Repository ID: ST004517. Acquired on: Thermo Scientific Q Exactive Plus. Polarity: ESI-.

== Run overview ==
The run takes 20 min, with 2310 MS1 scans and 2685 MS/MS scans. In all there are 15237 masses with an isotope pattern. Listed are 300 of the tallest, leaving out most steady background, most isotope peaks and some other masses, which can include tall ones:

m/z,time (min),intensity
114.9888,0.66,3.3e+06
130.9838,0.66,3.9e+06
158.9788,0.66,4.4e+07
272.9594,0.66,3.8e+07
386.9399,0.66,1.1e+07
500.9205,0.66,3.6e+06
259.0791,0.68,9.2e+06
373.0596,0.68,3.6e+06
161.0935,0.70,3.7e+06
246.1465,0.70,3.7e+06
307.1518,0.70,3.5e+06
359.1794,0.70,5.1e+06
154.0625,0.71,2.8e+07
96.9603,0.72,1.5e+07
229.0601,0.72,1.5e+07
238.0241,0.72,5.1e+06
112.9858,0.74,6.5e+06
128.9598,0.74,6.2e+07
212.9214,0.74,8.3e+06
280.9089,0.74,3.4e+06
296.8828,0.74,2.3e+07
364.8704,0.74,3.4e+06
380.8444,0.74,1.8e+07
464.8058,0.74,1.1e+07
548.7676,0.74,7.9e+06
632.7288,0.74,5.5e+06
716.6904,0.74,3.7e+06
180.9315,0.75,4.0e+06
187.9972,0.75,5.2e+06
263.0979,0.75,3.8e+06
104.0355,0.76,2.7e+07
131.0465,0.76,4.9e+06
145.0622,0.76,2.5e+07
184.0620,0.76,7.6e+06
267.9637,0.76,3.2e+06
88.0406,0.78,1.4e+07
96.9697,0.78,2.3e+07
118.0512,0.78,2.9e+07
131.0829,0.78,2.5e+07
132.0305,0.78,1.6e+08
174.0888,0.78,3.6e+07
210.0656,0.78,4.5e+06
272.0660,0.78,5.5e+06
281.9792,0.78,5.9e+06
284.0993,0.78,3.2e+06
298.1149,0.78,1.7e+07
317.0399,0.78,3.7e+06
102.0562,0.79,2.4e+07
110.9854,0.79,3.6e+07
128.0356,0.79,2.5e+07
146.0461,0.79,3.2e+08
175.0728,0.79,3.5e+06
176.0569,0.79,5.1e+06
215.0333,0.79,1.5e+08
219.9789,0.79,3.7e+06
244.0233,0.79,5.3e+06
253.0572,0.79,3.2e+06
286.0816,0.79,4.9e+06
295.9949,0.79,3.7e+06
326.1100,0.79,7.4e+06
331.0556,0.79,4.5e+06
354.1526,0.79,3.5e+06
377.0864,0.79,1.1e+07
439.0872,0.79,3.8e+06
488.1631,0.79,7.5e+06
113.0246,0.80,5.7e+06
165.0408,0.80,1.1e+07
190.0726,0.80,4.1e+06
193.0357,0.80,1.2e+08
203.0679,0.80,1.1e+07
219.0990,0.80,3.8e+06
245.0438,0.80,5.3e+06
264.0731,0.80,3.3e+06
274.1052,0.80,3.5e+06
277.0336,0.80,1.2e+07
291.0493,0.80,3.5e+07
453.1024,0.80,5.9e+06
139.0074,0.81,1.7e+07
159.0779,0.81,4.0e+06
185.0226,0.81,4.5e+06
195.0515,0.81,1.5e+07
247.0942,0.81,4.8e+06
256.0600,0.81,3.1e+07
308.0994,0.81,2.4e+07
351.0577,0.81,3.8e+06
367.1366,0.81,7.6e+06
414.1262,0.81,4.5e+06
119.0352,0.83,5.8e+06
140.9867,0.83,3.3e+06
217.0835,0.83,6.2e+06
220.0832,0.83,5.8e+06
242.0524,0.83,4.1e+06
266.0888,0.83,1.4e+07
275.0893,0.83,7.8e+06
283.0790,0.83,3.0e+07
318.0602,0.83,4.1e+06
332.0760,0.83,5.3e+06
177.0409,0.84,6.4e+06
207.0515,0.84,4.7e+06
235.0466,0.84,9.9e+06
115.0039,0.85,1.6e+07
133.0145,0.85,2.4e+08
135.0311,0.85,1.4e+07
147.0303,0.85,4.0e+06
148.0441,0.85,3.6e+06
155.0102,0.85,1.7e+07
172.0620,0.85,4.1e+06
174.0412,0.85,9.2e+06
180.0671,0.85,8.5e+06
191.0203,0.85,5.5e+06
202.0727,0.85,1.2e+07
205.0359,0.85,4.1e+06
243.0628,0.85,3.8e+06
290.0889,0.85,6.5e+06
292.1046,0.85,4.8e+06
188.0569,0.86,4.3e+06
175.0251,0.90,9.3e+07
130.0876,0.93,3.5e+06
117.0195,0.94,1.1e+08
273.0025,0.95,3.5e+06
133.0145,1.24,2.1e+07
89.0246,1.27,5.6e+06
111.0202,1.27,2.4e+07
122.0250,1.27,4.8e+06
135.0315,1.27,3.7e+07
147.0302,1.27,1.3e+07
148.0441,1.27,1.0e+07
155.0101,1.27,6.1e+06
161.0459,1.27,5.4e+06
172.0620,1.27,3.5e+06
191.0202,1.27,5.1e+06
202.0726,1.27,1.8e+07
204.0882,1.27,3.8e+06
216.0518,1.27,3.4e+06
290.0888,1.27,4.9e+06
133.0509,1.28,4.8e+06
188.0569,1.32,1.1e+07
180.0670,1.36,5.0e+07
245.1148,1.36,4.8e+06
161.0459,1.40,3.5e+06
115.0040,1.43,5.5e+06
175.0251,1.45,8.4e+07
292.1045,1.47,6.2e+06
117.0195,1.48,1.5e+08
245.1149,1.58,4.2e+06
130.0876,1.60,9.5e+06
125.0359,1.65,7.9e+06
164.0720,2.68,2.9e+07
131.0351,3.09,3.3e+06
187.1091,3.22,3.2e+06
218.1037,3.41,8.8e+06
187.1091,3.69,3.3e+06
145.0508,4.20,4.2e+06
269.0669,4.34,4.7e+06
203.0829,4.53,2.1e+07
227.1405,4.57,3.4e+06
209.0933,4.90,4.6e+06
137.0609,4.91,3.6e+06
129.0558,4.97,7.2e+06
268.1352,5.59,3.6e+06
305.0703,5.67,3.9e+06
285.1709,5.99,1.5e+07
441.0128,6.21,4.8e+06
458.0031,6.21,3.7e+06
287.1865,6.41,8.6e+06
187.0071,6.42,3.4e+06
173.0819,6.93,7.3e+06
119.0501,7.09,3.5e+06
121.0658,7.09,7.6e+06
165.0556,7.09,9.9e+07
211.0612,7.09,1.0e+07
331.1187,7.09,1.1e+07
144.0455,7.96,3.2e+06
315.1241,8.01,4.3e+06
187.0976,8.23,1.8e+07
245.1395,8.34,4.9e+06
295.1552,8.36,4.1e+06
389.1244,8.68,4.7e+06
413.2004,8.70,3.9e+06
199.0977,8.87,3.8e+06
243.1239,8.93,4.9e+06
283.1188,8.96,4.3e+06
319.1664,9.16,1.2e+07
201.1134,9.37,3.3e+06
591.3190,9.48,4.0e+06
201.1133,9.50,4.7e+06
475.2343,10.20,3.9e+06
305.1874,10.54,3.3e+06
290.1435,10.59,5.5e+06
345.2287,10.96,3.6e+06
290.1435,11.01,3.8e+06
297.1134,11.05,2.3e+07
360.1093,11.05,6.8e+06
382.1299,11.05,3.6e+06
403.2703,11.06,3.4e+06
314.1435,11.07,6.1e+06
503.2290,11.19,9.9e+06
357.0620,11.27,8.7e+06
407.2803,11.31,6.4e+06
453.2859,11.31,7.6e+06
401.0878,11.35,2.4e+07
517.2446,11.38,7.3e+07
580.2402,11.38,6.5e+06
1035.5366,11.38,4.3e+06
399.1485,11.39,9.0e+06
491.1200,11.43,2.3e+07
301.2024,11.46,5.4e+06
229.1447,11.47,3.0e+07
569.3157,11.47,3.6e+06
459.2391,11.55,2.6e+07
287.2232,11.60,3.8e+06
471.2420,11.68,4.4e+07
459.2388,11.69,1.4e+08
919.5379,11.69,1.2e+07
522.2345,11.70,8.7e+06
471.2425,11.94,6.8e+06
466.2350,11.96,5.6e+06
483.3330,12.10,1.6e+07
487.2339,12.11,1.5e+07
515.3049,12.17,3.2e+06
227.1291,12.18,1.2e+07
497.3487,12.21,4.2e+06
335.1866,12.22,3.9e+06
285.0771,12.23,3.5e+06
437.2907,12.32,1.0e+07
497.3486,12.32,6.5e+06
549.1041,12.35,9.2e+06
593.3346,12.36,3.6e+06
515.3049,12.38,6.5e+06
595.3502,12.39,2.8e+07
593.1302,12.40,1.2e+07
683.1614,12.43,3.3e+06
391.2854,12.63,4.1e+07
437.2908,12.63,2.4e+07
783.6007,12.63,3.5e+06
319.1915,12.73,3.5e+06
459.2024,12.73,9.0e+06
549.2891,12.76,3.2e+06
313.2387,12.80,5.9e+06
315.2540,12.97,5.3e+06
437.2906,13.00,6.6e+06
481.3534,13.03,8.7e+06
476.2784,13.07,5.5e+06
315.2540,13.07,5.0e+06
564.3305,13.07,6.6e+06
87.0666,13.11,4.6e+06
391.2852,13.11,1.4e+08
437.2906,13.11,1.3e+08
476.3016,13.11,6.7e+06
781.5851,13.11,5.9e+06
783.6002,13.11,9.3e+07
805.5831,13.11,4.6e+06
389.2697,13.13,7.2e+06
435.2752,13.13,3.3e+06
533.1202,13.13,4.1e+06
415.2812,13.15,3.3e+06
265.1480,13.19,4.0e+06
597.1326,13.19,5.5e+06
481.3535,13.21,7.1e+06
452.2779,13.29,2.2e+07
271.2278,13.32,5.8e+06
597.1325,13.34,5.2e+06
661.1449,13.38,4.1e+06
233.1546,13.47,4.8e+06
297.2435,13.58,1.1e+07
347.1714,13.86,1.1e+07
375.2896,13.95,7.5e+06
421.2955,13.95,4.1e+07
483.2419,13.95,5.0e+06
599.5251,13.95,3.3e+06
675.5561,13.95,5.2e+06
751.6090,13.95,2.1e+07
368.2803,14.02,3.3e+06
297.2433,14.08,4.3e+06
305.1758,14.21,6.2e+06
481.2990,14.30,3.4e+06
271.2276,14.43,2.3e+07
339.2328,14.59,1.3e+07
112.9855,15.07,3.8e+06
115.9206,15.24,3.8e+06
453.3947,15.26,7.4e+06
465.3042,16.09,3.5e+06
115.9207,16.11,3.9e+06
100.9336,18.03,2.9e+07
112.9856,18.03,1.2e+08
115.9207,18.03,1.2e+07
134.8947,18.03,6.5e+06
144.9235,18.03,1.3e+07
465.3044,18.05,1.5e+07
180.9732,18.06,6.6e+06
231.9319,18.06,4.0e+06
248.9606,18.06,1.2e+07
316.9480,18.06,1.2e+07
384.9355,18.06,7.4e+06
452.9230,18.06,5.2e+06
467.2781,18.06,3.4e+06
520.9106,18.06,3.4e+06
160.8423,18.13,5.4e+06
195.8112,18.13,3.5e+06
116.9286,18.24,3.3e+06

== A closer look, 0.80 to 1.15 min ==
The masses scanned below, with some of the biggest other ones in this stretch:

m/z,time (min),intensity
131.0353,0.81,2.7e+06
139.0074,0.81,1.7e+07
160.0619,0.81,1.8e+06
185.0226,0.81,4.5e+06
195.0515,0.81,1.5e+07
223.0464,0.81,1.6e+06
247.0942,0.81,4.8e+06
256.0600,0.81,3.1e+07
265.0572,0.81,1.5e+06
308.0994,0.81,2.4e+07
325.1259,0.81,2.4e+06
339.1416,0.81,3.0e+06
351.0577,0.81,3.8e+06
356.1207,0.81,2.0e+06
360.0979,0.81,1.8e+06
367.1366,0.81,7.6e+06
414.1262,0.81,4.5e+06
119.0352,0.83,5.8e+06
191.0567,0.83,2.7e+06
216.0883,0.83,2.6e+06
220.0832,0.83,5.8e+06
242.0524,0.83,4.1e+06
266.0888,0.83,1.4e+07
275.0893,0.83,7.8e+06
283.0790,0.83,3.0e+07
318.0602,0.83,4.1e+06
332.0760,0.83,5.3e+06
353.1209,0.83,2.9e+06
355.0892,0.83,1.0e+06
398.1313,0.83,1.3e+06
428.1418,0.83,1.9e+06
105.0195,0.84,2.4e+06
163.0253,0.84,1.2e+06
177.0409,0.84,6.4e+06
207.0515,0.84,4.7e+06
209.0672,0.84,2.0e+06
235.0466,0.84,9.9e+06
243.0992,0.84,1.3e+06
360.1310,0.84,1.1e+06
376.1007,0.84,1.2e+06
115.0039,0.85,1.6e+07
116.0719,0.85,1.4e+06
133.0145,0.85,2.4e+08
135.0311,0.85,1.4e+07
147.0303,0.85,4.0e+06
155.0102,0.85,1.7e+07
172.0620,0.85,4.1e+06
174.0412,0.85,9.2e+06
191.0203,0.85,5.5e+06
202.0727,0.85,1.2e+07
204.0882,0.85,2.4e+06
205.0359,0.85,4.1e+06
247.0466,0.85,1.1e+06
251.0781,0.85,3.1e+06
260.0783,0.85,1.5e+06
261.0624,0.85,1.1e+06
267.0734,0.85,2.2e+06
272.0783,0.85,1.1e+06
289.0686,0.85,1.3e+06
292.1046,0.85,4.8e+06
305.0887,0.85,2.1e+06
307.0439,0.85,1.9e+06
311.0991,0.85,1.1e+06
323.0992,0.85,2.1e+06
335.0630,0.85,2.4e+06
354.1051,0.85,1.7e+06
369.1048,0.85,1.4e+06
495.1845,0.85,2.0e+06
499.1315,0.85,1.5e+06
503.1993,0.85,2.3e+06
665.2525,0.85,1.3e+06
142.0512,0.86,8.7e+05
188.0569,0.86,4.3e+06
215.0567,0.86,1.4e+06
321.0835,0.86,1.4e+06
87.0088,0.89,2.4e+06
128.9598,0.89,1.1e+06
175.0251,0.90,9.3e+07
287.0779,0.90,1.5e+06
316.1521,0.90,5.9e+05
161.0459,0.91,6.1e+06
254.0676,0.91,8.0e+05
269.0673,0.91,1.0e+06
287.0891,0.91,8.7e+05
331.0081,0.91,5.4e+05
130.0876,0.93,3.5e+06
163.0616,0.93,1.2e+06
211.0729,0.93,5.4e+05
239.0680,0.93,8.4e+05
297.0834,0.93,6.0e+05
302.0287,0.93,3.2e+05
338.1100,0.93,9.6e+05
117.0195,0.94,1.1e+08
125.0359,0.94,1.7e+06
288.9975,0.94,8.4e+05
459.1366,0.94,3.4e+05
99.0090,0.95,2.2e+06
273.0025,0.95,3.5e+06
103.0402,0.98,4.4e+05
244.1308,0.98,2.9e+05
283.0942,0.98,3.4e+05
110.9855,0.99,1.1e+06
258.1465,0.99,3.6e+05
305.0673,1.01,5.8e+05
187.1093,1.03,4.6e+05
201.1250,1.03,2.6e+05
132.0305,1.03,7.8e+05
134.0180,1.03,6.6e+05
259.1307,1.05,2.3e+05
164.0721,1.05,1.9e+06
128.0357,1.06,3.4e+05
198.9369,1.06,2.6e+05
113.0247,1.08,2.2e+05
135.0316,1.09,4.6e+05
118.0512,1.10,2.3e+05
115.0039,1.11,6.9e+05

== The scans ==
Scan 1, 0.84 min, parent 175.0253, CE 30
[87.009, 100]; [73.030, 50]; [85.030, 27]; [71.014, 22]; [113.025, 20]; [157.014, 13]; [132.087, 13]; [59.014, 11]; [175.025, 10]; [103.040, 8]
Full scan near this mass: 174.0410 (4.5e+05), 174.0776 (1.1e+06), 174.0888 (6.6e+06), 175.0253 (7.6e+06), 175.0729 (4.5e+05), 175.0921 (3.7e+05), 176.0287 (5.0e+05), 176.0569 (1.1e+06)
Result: Ion formula C6H7O6-; adduct and structure open. Confidence 1.00.
Peaks: 175.025 C6H7O6- (precursor); 157.014 C6H5O5-; 113.025 C5H5O3-; 103.040 C4H7O3-; 87.009 C3H3O3-; 85.030 C4H5O2-; 73.030 C3H5O2-; 71.014 C3H3O2-; 59.014 C2H3O2-

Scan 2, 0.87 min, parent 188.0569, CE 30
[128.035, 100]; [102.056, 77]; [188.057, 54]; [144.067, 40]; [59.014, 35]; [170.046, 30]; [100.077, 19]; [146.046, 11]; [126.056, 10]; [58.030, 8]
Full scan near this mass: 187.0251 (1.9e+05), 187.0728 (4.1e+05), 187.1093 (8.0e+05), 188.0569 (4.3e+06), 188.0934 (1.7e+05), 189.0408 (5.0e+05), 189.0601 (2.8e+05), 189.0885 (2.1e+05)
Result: Putatively N-acetyl-dl-glutamic acid (C7H11NO5, [M-H]-): CC(=O)NC(CCC(=O)O)C(=O)O.
Peaks: 188.057 C7H10NO5- (precursor); 170.046 C7H8NO4-; 146.046 C5H8NO4-; 144.067 C6H10NO3-; 128.035 C5H6NO3-; 126.056 C6H8NO2-; 102.056 C4H8NO2-; 100.077 C5H10NO-; 59.014 C2H3O2- acetate or sugar cross-ring ion; 58.030 C2H4NO-

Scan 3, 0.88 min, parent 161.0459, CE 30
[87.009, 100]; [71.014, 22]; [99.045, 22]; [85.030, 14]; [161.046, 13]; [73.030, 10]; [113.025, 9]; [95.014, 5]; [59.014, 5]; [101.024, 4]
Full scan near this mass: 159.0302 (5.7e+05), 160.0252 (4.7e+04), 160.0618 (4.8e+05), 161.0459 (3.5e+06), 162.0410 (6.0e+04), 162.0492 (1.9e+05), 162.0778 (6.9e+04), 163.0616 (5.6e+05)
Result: Ion formula C6H9O5-; adduct and structure open. Confidence 1.00.
Peaks: 161.046 C6H9O5- (precursor); 113.025 C5H5O3-; 99.045 C5H7O2-; 95.014 C5H3O2-; 87.009 C3H3O3-; 85.030 C4H5O2-; 73.030 C3H5O2-; 71.014 C3H3O2-; 59.014 C2H3O2-

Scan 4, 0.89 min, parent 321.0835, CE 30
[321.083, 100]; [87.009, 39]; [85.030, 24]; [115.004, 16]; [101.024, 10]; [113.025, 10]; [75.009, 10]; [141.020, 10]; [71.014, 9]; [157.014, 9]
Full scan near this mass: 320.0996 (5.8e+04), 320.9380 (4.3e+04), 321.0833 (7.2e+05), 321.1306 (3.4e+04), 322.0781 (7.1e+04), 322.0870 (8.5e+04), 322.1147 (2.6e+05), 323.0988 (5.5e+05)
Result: Ion formula C12H17O10-; adduct and structure open. Confidence 1.00.
Peaks: 321.083 C12H17O10- (precursor); 157.014 C6H5O5-; 141.020 C6H5O4-; 115.004 C4H3O4-; 113.025 C5H5O3-; 101.024 C4H5O3-; 87.009 C3H3O3-; 85.030 C4H5O2-; 75.009 C2H3O3-; 71.014 C3H3O2-

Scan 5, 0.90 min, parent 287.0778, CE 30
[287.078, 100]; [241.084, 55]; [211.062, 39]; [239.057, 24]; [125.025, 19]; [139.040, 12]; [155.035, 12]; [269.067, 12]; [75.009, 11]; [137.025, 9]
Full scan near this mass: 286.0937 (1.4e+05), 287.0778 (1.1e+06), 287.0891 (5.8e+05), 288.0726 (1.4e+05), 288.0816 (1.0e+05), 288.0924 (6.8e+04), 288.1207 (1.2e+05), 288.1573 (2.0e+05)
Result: Ion formula C12H15O8-; adduct and structure open. Confidence 1.00.
Peaks: 287.078 C12H15O8- (precursor); 269.067 C12H13O7-; 239.057 C11H11O6-; 211.062 C10H11O5-; 155.035 C7H7O4-; 139.040 C7H7O3-; 137.025 C7H5O3-; 125.025 C6H5O3-; 75.009 C2H3O3-

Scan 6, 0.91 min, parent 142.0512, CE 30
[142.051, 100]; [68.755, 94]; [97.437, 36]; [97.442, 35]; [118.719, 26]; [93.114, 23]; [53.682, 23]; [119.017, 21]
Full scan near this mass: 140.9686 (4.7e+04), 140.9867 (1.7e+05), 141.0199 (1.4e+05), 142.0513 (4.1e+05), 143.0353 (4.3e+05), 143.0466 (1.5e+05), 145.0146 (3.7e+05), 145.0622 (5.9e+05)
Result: Ion formula C6H8NO3-; adduct and structure open. This scan alone may not settle the call. Much of the strong signal is not assigned to this ion.

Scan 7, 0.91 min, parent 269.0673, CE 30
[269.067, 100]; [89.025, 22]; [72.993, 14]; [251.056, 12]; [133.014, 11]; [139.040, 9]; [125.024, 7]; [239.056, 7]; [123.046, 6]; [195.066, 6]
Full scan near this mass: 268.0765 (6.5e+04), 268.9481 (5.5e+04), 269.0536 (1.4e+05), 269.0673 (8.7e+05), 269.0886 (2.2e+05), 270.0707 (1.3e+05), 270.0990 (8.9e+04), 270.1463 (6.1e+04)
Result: Ion formula C12H13O7-; adduct and structure open. Confidence 1.00.
Peaks: 269.067 C12H13O7- (precursor); 251.056 C12H11O6-; 239.056 C11H11O6-; 195.066 C10H11O4-; 139.040 C7H7O3-; 133.014 C4H5O5-; 125.024 C6H5O3-; 123.046 C7H7O2-; 89.025 C3H5O3-; 72.993 C2HO3-

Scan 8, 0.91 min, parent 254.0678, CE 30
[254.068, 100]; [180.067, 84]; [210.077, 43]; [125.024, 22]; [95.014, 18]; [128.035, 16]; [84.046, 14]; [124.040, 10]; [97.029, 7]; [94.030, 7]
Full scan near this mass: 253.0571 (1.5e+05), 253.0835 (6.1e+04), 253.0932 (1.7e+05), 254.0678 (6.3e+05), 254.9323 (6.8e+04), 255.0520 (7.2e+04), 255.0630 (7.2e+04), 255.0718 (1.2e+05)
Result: Ion formula C11H12NO6-; adduct and structure open. Confidence 1.00.
Peaks: 254.068 C11H12NO6- (precursor); 210.077 C10H12NO4-; 180.067 C9H10NO3-; 128.035 C5H6NO3-; 125.024 C6H5O3-; 124.040 C6H6NO2-; 97.029 C5H5O2-; 95.014 C5H3O2-; 94.030 C5H4NO-; 84.046 C4H6NO-

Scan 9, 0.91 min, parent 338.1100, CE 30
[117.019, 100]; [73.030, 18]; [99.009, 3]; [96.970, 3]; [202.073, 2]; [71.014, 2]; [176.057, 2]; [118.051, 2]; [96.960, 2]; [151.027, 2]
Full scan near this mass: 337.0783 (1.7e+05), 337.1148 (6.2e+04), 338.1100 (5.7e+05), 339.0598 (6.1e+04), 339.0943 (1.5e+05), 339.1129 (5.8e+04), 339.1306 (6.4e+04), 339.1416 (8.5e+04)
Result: Tentative composition C12H20NO10-. Confidence 0.58.
Peaks: 117.019 C4H5O4-; 73.030 C3H5O2-

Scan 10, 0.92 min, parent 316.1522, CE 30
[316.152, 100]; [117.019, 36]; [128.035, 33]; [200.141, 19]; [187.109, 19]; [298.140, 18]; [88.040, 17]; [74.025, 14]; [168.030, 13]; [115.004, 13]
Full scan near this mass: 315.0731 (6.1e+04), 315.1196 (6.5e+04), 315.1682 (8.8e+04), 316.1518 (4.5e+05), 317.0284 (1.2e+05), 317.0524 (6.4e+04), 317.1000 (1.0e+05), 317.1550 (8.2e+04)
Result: Tentative composition C13H22N3O6-. Confidence 0.84.
Peaks: 316.152 C13H22N3O6- (precursor); 298.140 C13H20N3O5-; 200.141 C9H18N3O2-; 187.109 C8H15N2O3-; 168.030 C7H6NO4-; 128.035 C5H6NO3-; 117.019 C4H5O4-; 115.004 C4H3O4-; 88.040 C3H6NO2-; 74.025 C2H4NO2-
Possible structures for C13H23N3O6 [M-H]- (probability): Leu-Ala-Asp, CC(C)CC(N)C(=O)NC(C)C(=O)NC(CC(=O)O)C(=O)O: 0.07; gamma-Glu-Leu-Gly, CC(C)CC(NC(=O)CCC(N)C(=O)O)C(=O)NCC(=O)O: 0.04; Leu-Gly-Glu, CC(C)CC(N)C(=O)NCC(=O)NC(CCC(=O)O)C(=O)O: 0.03; other: 0.86

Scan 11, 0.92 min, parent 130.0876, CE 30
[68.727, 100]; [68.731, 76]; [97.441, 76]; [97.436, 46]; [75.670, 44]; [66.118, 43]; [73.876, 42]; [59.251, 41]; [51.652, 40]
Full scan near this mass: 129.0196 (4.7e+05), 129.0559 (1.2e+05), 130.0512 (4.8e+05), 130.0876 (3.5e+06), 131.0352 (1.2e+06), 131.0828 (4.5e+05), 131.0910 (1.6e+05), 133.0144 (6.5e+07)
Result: Ion formula C6H12NO2-; adduct and structure open. This scan alone may not settle the call. Much of the strong signal is not assigned to this ion.

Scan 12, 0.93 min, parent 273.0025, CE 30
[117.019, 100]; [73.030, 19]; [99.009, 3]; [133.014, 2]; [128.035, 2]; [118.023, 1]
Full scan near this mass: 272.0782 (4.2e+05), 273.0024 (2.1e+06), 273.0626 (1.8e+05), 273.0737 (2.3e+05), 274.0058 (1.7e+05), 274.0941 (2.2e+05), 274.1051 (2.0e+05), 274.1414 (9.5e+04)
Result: Formula candidates: C6H10O10P-, score 0.76; C9H9N2O4S2-, score 0.10. The first would be C6H11O10P as [M-H]-. Under C6H10O10P-: fragments: 117.019 C4H5O4-, 73.030 C3H5O2-. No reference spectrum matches.

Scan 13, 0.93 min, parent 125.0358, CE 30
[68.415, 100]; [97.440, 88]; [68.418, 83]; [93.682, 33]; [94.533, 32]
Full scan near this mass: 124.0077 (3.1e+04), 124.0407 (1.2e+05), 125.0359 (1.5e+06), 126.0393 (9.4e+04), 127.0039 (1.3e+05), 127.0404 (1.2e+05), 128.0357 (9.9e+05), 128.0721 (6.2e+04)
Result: Ion formula C5H5N2O2-; adduct and structure open. This scan alone may not settle the call. Much of the strong signal is not assigned to this ion.

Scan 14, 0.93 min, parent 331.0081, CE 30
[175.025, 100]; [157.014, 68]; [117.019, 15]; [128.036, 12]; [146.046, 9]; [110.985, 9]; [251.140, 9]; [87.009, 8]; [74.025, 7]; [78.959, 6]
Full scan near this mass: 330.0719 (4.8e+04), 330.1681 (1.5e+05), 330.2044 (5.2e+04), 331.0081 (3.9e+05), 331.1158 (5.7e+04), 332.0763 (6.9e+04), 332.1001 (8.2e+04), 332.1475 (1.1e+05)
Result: No confident formula. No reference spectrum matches.

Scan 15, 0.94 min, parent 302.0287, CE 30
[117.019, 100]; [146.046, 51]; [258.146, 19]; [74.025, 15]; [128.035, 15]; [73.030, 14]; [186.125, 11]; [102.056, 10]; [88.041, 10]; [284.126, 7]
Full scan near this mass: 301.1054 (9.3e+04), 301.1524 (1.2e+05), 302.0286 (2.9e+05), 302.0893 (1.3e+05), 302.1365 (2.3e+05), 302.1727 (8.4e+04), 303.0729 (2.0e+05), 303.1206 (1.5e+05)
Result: Formula candidates: C7H13NO10P-, score 0.57. The first would be C7H14NO10P as [M-H]-. Under C7H13NO10P-: fragments: 146.046 C5H8NO4-, 128.035 C5H6NO3-, 117.019 C4H5O4-, 102.056 C4H8NO2-, 88.041 C3H6NO2-, 74.025 C2H4NO2-, 73.030 C3H5O2-. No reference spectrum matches. The spectrum may be mixed.

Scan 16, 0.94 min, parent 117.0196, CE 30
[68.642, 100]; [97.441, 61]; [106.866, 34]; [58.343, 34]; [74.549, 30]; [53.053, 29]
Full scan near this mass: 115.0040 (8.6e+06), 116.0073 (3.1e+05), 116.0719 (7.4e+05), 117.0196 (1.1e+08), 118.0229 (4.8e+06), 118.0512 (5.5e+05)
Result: Ion formula C4H5O4-; adduct and structure open. Another ion of the same compound would help confirm this. Much of the strong signal is not assigned to this ion.

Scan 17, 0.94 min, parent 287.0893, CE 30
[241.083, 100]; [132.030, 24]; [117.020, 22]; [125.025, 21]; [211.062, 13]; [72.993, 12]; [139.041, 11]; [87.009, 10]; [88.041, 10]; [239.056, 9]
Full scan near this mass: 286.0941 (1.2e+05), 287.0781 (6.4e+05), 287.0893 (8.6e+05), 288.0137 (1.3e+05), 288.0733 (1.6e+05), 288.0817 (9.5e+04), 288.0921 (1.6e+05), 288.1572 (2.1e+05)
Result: Tentative composition C11H15N2O7-. Confidence 0.87.
Peaks: 241.083 C10H13N2O5-; 211.062 C10H11O5-; 139.041 C7H7O3-; 132.030 C4H6NO4-; 125.025 C6H5O3-; 117.020 C4H5O4-; 88.041 C3H6NO2-; 87.009 C3H3O3-; 72.993 C2HO3-

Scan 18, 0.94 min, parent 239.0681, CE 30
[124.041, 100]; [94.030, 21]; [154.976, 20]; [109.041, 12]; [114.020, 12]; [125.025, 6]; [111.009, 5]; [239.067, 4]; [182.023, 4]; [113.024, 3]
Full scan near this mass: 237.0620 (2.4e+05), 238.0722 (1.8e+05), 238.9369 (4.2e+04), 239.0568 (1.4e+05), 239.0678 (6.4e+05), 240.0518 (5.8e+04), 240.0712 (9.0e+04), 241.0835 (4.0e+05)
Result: Likely formula C10H12N2O5 ([M-H]-, ion C10H11N2O5-). Confidence 0.95.
Peaks: 239.067 C10H11N2O5- (precursor); 125.025 C6H5O3-; 124.041 C6H6NO2-; 114.020 C4H4NO3-; 111.009 C5H3O3-; 109.041 C5H5N2O-; 94.030 C5H4NO-

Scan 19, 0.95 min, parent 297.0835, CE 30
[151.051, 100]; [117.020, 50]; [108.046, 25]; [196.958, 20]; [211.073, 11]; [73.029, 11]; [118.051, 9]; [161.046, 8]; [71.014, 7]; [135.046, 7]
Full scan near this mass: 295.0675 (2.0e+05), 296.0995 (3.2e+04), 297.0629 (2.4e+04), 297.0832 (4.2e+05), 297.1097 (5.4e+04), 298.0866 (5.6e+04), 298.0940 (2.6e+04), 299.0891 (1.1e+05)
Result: Ion formula C10H17O10-; adduct and structure open. Another ion of the same compound would help confirm this.

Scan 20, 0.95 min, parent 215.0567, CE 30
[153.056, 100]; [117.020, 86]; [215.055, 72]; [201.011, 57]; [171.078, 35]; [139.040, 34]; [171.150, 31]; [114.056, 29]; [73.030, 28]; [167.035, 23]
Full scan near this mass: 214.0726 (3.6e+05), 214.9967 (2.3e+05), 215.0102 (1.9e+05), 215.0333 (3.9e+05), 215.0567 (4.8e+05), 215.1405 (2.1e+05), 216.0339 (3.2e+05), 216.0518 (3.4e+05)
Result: Ion formula C9H11O6-; adduct and structure open. Confidence 0.96.
Peaks: 215.055 C9H11O6- (precursor); 167.035 C8H7O4-; 153.056 C8H9O3-; 139.040 C7H7O3-; 117.020 C4H5O4-; 73.030 C3H5O2-

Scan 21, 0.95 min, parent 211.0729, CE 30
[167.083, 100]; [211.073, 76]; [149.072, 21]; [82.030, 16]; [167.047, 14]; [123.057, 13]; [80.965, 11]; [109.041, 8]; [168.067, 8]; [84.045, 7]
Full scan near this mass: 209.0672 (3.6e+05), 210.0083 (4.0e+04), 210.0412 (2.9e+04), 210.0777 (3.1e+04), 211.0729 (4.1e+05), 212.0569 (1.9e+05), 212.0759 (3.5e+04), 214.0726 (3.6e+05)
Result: Likely formula C9H12N2O4 ([M-H]-, ion C9H11N2O4-). Confidence 0.90.
Peaks: 211.073 C9H11N2O4- (precursor); 168.067 C8H10NO3-; 167.083 C8H11N2O2-; 149.072 C8H9N2O-; 123.057 C6H7N2O-; 109.041 C5H5N2O-; 84.045 C4H6NO-; 82.030 C4H4NO-

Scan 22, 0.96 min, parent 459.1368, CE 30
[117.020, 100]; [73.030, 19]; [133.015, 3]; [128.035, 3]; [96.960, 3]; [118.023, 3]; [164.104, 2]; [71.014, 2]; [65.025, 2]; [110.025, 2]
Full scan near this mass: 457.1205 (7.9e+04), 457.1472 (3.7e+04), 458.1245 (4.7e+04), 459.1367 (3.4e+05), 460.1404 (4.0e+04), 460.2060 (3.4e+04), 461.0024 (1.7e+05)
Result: Tentative composition C16H27O15-. Confidence 0.76.
Peaks: 117.020 C4H5O4-; 73.030 C3H5O2-

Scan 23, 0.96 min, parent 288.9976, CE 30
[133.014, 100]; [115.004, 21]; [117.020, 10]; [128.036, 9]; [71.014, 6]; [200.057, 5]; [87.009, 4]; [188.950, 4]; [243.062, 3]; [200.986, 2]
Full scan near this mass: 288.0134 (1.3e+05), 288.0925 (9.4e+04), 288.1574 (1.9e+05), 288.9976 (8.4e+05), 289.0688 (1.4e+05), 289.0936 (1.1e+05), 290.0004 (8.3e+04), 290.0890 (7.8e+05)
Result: No confident formula. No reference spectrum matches.

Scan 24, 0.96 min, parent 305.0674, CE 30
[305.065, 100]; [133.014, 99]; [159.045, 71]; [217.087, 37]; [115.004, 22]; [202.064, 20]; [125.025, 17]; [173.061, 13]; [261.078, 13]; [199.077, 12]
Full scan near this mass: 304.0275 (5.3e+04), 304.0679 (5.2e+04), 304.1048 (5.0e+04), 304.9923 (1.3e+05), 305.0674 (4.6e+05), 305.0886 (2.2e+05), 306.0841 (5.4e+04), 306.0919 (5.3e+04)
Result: Tentative composition C15H13O7-. Confidence 0.80. The spectrum may be mixed.
Peaks: 305.065 C15H13O7- (precursor); 261.078 C14H13O5-; 217.087 C13H13O3-; 202.064 C12H10O3-•; 199.077 C13H11O2-; 173.061 C11H9O2-; 159.045 C10H7O2-; 133.014 C4H5O5-; 125.025 C6H5O3-; 115.004 C4H3O4-

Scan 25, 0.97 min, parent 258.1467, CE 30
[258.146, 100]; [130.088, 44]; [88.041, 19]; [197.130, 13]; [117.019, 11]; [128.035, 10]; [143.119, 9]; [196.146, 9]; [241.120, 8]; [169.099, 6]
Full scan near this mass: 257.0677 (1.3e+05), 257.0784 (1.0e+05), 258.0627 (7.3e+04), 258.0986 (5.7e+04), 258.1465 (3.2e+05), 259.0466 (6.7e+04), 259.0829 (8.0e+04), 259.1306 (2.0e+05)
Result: Tentative composition C11H20N3O4-. Confidence 0.82.
Peaks: 258.146 C11H20N3O4- (precursor); 241.120 C11H17N2O4-; 197.130 C10H17N2O2-; 196.146 C10H18N3O-; 169.099 C8H13N2O2-; 143.119 C7H15N2O-; 130.088 C6H12NO2-; 128.035 C5H6NO3-; 117.019 C4H5O4-; 88.041 C3H6NO2-

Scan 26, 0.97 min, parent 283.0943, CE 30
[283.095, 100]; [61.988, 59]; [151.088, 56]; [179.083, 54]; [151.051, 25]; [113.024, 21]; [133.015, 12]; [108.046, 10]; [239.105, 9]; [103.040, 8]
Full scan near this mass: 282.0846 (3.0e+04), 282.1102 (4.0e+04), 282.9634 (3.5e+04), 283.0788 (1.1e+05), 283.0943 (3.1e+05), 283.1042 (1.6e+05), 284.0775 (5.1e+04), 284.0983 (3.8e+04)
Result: Tentative composition C12H15N2O6-. Confidence 0.73. The spectrum may be mixed.
Peaks: 283.095 C12H15N2O6- (precursor); 179.083 C9H11N2O2-; 151.088 C8H11N2O-; 151.051 C7H7N2O2-; 133.015 C4H5O5-; 113.024 C5H5O3-; 108.046 C6H6NO-; 103.040 C4H7O3-

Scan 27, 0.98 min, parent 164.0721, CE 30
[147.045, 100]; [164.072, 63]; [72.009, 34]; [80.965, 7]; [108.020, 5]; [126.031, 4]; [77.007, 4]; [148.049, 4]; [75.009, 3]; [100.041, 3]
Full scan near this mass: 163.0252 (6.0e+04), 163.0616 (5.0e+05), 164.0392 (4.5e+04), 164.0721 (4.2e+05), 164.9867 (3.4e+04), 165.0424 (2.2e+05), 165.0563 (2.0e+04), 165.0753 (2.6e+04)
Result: [M-H]- of C9H11NO2; best candidate, uncertain: Phenylalanine, NC(Cc1ccccc1)C(=O)O. Confidence 0.51.
Peaks: 164.072 C9H10NO2- (precursor); 147.045 C9H7O2-; 72.009 C2H2NO2-
Possible structures for C9H11NO2 [M-H]- (probability): Phenylalanine, NC(Cc1ccccc1)C(=O)O: 0.51; other: 0.49

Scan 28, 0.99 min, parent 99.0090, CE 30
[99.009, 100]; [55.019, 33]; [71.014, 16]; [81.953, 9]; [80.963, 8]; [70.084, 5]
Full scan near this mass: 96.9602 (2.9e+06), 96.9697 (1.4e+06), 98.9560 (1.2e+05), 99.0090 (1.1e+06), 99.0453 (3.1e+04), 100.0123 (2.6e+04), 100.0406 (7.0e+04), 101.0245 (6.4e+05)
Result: Likely formula C4H4O3 ([M-H]-, ion C4H3O3-). Confidence 0.95.
Peaks: 99.009 C4H3O3- (precursor); 71.014 C3H3O2-; 55.019 C3H3O-
Possible structures for C4H4O3 [M-H]- (probability): Succinic anhydride, O=C1CCC(=O)O1: 0.30; Vinylglyoxylate, C=CC(=O)C(=O)O: 0.13; 4-oxobut-3-enoic acid, O=C=CCC(=O)O: 0.04; other: 0.53

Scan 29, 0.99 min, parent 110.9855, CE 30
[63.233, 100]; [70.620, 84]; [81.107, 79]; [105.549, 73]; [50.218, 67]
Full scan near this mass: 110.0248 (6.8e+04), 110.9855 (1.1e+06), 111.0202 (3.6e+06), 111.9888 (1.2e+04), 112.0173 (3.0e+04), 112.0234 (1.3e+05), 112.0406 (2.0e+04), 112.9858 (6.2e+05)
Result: Tentative composition CH4O4P-. This scan alone may not settle the call. Much of the strong signal is not assigned to this ion. The spectrum may be mixed.

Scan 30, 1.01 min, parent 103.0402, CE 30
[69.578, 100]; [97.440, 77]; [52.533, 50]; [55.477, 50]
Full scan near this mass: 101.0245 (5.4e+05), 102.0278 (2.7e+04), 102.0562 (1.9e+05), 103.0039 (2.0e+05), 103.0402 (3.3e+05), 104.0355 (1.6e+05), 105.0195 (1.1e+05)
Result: Ion formula C4H7O3-; adduct and structure open. This scan alone may not settle the call. Much of the strong signal is not assigned to this ion.

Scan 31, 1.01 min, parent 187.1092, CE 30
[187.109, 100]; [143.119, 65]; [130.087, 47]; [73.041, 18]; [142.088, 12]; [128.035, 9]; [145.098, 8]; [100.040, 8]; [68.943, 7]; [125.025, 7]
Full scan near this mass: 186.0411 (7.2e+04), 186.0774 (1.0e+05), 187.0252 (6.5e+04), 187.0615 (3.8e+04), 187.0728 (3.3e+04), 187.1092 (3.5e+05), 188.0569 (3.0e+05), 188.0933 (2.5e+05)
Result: Likely formula C8H16N2O3 ([M-H]-, ion C8H15N2O3-). Confidence 0.94. Likely class: Carboxylic acids and derivatives.
Peaks: 187.109 C8H15N2O3- (precursor); 145.098 C6H13N2O2-; 143.119 C7H15N2O-; 142.088 C7H12NO2-; 130.087 C6H12NO2-; 128.035 C5H6NO3-; 100.040 C4H6NO2-; 73.041 C2H5N2O-
Possible structures for C8H16N2O3 [M-H]- (probability): Gly-Leu, CC(C)CC(NC(=O)CN)C(=O)O: 0.27; Gly-Ile, CCC(C)C(NC(=O)CN)C(=O)O: 0.11; Ala-Val, CC(N)C(=O)NC(C(=O)O)C(C)C: 0.04; other: 0.58

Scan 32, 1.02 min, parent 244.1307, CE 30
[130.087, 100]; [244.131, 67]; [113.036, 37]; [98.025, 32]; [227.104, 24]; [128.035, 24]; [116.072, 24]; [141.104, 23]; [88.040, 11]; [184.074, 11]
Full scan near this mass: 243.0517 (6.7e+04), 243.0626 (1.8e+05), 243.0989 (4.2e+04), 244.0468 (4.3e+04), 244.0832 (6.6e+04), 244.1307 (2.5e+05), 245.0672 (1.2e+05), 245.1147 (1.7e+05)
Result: Likely formula C10H19N3O4 ([M-H]-, ion C10H18N3O4-). Confidence 0.94. Likely class: Carboxylic acids and derivatives.
Peaks: 244.131 C10H18N3O4- (precursor); 227.104 C10H15N2O4-; 184.074 C9H12O4-•; 141.104 C7H13N2O-; 130.087 C6H12NO2-; 128.035 C5H6NO3-; 116.072 C5H10NO2-; 113.036 C4H5N2O2-; 98.025 C4H4NO2-; 88.040 C3H6NO2-
Possible structures for C10H19N3O4 [M-H]- (probability): Asn-Leu, CC(C)CC(NC(=O)C(N)CC(N)=O)C(=O)O: 0.06; Asparaginyl-Isoleucine, CCC(C)C(NC(=O)C(N)CC(N)=O)C(=O)O: 0.06; other: 0.88

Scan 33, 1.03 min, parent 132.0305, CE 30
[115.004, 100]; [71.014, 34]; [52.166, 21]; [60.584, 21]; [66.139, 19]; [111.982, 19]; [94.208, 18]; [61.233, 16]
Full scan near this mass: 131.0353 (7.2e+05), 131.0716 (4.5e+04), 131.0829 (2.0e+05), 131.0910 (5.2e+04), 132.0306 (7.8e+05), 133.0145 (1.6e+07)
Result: Tentatively Aspartic acid, NC(CC(=O)O)C(=O)O or a related isomer (C4H7NO4, [M-H]-). Confidence 0.53.
Peaks: 115.004 C4H3O4-; 71.014 C3H3O2-
Possible structures for C4H7NO4 [M-H]- (probability): Aspartic acid, NC(CC(=O)O)C(=O)O: 0.48; 2-amino-2-hydroxy-4-oxobutanoic acid, NC(O)(CC=O)C(=O)O: 0.08; other: 0.44

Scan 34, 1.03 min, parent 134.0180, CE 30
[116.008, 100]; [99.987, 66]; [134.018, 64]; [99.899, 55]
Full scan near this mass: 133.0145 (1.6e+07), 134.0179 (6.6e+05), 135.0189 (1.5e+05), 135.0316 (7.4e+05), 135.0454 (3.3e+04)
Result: Ion formula C4H5O5-; adduct and structure open. The selected precursor is its M+1 isotope peak.

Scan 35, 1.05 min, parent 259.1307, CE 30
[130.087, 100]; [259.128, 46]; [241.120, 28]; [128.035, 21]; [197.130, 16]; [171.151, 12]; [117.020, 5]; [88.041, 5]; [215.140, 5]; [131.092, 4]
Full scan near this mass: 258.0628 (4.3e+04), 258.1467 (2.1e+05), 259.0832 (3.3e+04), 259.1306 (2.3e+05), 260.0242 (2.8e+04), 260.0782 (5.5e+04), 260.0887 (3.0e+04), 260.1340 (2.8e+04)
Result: Ion formula C11H19N2O5-; adduct and structure open. Confidence 1.00.
Peaks: 259.128 C11H19N2O5- (precursor); 241.120 C11H17N2O4-; 215.140 C10H19N2O3-; 197.130 C10H17N2O2-; 171.151 C9H19N2O-; 130.087 C6H12NO2-; 128.035 C5H6NO3-; 117.020 C4H5O4-; 88.041 C3H6NO2-

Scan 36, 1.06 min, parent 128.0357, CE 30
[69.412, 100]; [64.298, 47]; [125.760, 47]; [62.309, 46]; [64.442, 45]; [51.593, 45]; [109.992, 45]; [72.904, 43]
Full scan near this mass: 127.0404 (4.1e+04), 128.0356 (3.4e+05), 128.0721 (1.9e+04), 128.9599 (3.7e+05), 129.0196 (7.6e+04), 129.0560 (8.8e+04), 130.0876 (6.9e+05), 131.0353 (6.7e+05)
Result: Ion formula C5H6NO3-; adduct and structure open. This scan alone may not settle the call. Much of the strong signal is not assigned to this ion.

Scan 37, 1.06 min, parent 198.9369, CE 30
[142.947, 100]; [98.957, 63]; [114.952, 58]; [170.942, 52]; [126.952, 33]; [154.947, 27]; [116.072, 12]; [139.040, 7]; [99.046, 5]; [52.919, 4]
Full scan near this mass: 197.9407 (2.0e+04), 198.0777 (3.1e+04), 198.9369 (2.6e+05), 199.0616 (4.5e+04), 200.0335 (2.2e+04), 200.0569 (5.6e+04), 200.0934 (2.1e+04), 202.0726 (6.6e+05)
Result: Reads as inorganic or metal-containing ion. Confidence 0.80.

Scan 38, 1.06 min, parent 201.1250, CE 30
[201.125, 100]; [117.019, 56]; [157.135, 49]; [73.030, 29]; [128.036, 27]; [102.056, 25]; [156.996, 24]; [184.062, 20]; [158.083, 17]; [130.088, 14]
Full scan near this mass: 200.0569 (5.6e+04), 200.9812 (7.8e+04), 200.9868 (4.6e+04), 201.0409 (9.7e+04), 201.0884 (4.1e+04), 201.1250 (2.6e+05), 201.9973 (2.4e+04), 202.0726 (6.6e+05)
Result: Likely formula C9H18N2O3 ([M-H]-, ion C9H17N2O3-). Confidence 0.84. Likely class: Carboxylic acids and derivatives. The spectrum may be mixed.
Peaks: 201.125 C9H17N2O3- (precursor); 158.083 C7H12NO3-; 157.135 C8H17N2O-; 130.088 C6H12NO2-; 128.036 C5H6NO3-; 102.056 C4H8NO2-; 73.030 C3H5O2-
Possible structures for C9H18N2O3 [M-H]- (probability): Ala-Leu, CC(C)CC(NC(=O)C(C)N)C(=O)O: 0.07; Ala-Ile, CCC(C)C(NC(=O)C(C)N)C(=O)O: 0.05; Leu-ala, CC(C)CC(N)C(=O)NC(C)C(=O)O: 0.04; other: 0.84

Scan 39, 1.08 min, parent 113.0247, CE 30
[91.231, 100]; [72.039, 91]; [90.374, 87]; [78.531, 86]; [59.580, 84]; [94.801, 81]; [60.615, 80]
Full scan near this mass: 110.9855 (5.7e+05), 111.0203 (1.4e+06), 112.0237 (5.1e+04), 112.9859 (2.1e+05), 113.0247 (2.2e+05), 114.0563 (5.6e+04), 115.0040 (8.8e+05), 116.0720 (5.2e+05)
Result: Ion formula C5H5O3-; adduct and structure open. This scan alone may not settle the call. Much of the strong signal is not assigned to this ion. The spectrum may be mixed.

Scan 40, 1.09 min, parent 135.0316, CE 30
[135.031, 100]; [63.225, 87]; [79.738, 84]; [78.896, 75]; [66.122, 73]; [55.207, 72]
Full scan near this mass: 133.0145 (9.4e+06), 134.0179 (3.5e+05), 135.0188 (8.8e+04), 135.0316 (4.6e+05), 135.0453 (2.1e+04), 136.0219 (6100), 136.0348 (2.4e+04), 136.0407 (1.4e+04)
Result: Ion formula C5H3N4O-; adduct and structure open. This scan alone may not settle the call. Much of the strong signal is not assigned to this ion.

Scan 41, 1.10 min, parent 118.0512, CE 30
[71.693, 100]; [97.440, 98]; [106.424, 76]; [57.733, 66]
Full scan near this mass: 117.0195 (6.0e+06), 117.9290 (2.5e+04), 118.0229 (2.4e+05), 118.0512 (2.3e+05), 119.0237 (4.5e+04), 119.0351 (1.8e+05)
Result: Ion formula C4H8NO3-; adduct and structure open. This scan alone may not settle the call. Much of the strong signal is not assigned to this ion. The spectrum may be mixed.

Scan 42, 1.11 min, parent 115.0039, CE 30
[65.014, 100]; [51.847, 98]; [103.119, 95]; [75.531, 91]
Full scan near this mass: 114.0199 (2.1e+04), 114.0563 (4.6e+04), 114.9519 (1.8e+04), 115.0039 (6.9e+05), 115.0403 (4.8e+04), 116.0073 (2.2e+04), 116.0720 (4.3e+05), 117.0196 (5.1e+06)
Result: Ion formula C4H3O4-; adduct and structure open. Another ion of the same compound would help confirm this. Much of the strong signal is not assigned to this ion.

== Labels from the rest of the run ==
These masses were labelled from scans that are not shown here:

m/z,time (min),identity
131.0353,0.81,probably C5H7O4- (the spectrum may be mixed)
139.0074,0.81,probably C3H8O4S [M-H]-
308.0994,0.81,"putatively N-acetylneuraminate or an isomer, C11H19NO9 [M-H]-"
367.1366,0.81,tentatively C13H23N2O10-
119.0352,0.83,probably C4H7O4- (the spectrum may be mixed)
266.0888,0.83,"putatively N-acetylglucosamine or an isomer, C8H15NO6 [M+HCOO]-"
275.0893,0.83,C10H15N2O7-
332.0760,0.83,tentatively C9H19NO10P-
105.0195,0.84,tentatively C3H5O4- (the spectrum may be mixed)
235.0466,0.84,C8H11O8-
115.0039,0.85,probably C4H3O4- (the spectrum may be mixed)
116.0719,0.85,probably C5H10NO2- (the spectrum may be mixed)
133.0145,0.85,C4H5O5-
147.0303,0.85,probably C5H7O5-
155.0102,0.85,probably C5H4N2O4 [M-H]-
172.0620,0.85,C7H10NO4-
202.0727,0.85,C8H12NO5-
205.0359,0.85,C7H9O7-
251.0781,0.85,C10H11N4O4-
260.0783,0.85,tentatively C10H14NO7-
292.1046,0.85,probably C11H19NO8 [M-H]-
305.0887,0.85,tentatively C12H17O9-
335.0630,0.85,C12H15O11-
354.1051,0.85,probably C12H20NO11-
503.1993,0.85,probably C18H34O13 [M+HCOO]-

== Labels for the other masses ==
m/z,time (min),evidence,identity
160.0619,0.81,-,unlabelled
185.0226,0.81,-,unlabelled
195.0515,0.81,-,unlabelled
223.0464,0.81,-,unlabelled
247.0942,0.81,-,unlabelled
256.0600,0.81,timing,probably [M+Cl]- of the molecule that gives 266.0888 (putatively N-acetylglucosamine or an isomer)
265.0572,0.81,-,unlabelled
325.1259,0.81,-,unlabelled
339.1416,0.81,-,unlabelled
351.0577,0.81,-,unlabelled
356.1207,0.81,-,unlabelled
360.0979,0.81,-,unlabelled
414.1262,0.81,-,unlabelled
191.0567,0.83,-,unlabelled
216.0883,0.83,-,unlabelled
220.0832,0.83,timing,probably [M-H]- of the molecule that gives 266.0888 (putatively N-acetylglucosamine or an isomer)
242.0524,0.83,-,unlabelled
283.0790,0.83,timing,probably [M+NO3]- of the molecule that gives 266.0888 (putatively N-acetylglucosamine or an isomer)
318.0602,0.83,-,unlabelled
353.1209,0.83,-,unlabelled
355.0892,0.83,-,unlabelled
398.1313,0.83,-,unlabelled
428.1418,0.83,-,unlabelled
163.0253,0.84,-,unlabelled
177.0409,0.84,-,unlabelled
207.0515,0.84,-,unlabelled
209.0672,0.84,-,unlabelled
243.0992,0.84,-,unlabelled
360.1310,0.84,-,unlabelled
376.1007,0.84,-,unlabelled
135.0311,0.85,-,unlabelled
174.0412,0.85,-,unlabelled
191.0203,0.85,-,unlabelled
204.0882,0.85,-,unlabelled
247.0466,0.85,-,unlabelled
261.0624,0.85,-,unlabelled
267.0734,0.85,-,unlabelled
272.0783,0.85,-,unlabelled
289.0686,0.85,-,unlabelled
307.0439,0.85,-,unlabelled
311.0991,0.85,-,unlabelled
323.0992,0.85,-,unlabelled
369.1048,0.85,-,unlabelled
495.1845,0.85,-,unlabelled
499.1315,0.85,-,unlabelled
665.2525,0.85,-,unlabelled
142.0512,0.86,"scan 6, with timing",probably [M-H]- of the molecule that gives 202.0727 (C6H9NO3)
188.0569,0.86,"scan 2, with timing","putatively N-acetyl-dl-glutamic acid, C7H11NO5 [M-H]-, though it may just be [M+HCOO]- of the molecule that gives 202.0727 (C6H9NO3)"
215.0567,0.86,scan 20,C9H11O6-
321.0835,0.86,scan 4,C12H17O10-
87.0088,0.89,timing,probably an in-source fragment of the molecule that gives 175.0251 (C6H7O6-)
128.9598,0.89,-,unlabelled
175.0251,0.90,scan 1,C6H7O6-
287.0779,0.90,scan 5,C12H15O8-
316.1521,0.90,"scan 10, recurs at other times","tentatively C13H22N3O6- (perhaps background, or a peak's tail)"
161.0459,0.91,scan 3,C6H9O5-
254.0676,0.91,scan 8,C11H12NO6-
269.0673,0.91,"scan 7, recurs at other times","C12H13O7- (perhaps background, or a peak's tail)"
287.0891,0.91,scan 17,tentatively C11H15N2O7-
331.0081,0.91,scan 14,unlabelled
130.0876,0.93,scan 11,probably C6H12NO2- (the spectrum may be mixed)
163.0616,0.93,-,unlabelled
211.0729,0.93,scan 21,probably C9H12N2O4 [M-H]-
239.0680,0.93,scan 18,probably C10H12N2O5 [M-H]-
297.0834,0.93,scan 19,probably C10H17O10-
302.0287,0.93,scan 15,unlabelled
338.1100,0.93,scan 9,tentatively C12H20NO10-
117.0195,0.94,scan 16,probably C4H5O4- (the spectrum may be mixed)
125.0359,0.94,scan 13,probably C5H5N2O2- (the spectrum may be mixed)
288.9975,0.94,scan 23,unlabelled
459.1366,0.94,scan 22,tentatively C16H27O15-
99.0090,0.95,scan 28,probably C4H4O3 [M-H]-
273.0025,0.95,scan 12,unlabelled
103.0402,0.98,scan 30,probably C4H7O3- (the spectrum may be mixed)
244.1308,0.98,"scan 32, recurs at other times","probably C10H19N3O4 [M-H]- (perhaps background, or a peak's tail)"
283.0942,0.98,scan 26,tentatively C12H15N2O6- (the spectrum may be mixed)
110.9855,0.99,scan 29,tentatively CH4O4P- (the spectrum may be mixed)
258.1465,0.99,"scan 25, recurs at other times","tentatively C11H20N3O4- (perhaps background, or a peak's tail)"
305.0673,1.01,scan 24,tentatively C15H13O7- (the spectrum may be mixed)
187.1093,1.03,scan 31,probably C8H16N2O3 [M-H]-
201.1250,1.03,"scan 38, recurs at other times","probably C9H18N2O3 [M-H]- (the spectrum may be mixed) (perhaps background, or a peak's tail)"
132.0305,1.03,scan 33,"tentatively Aspartic acid or an isomer, C4H7NO4 [M-H]-"
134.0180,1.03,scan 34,perhaps an isotope peak of C4H5O5-
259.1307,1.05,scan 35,C11H19N2O5-
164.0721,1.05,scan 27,"tentatively Phenylalanine, C9H11NO2 [M-H]-"
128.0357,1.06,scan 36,probably C5H6NO3- (the spectrum may be mixed)
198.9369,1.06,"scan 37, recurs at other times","probably an inorganic or metal-containing ion (perhaps background, or a peak's tail)"
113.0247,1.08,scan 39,probably C5H5O3- (the spectrum may be mixed)
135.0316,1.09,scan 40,probably C5H3N4O- (the spectrum may be mixed)
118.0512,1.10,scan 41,probably C4H8NO3- (the spectrum may be mixed)
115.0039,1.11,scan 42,probably C4H3O4- (the spectrum may be mixed)

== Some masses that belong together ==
- At 0.83 min, 4 masses probably come from one molecule, putatively N-acetylglucosamine or an isomer (C8H15NO6): 266.0888 [M+HCOO]-, 220.0832 [M-H]-, 256.0600 [M+Cl]- and 283.0790 [M+NO3]-.
- At 0.85 min, 2 masses probably come from one molecule, C6H9NO3: 202.0727 [M+CH3COO]- and 142.0512 [M-H]-.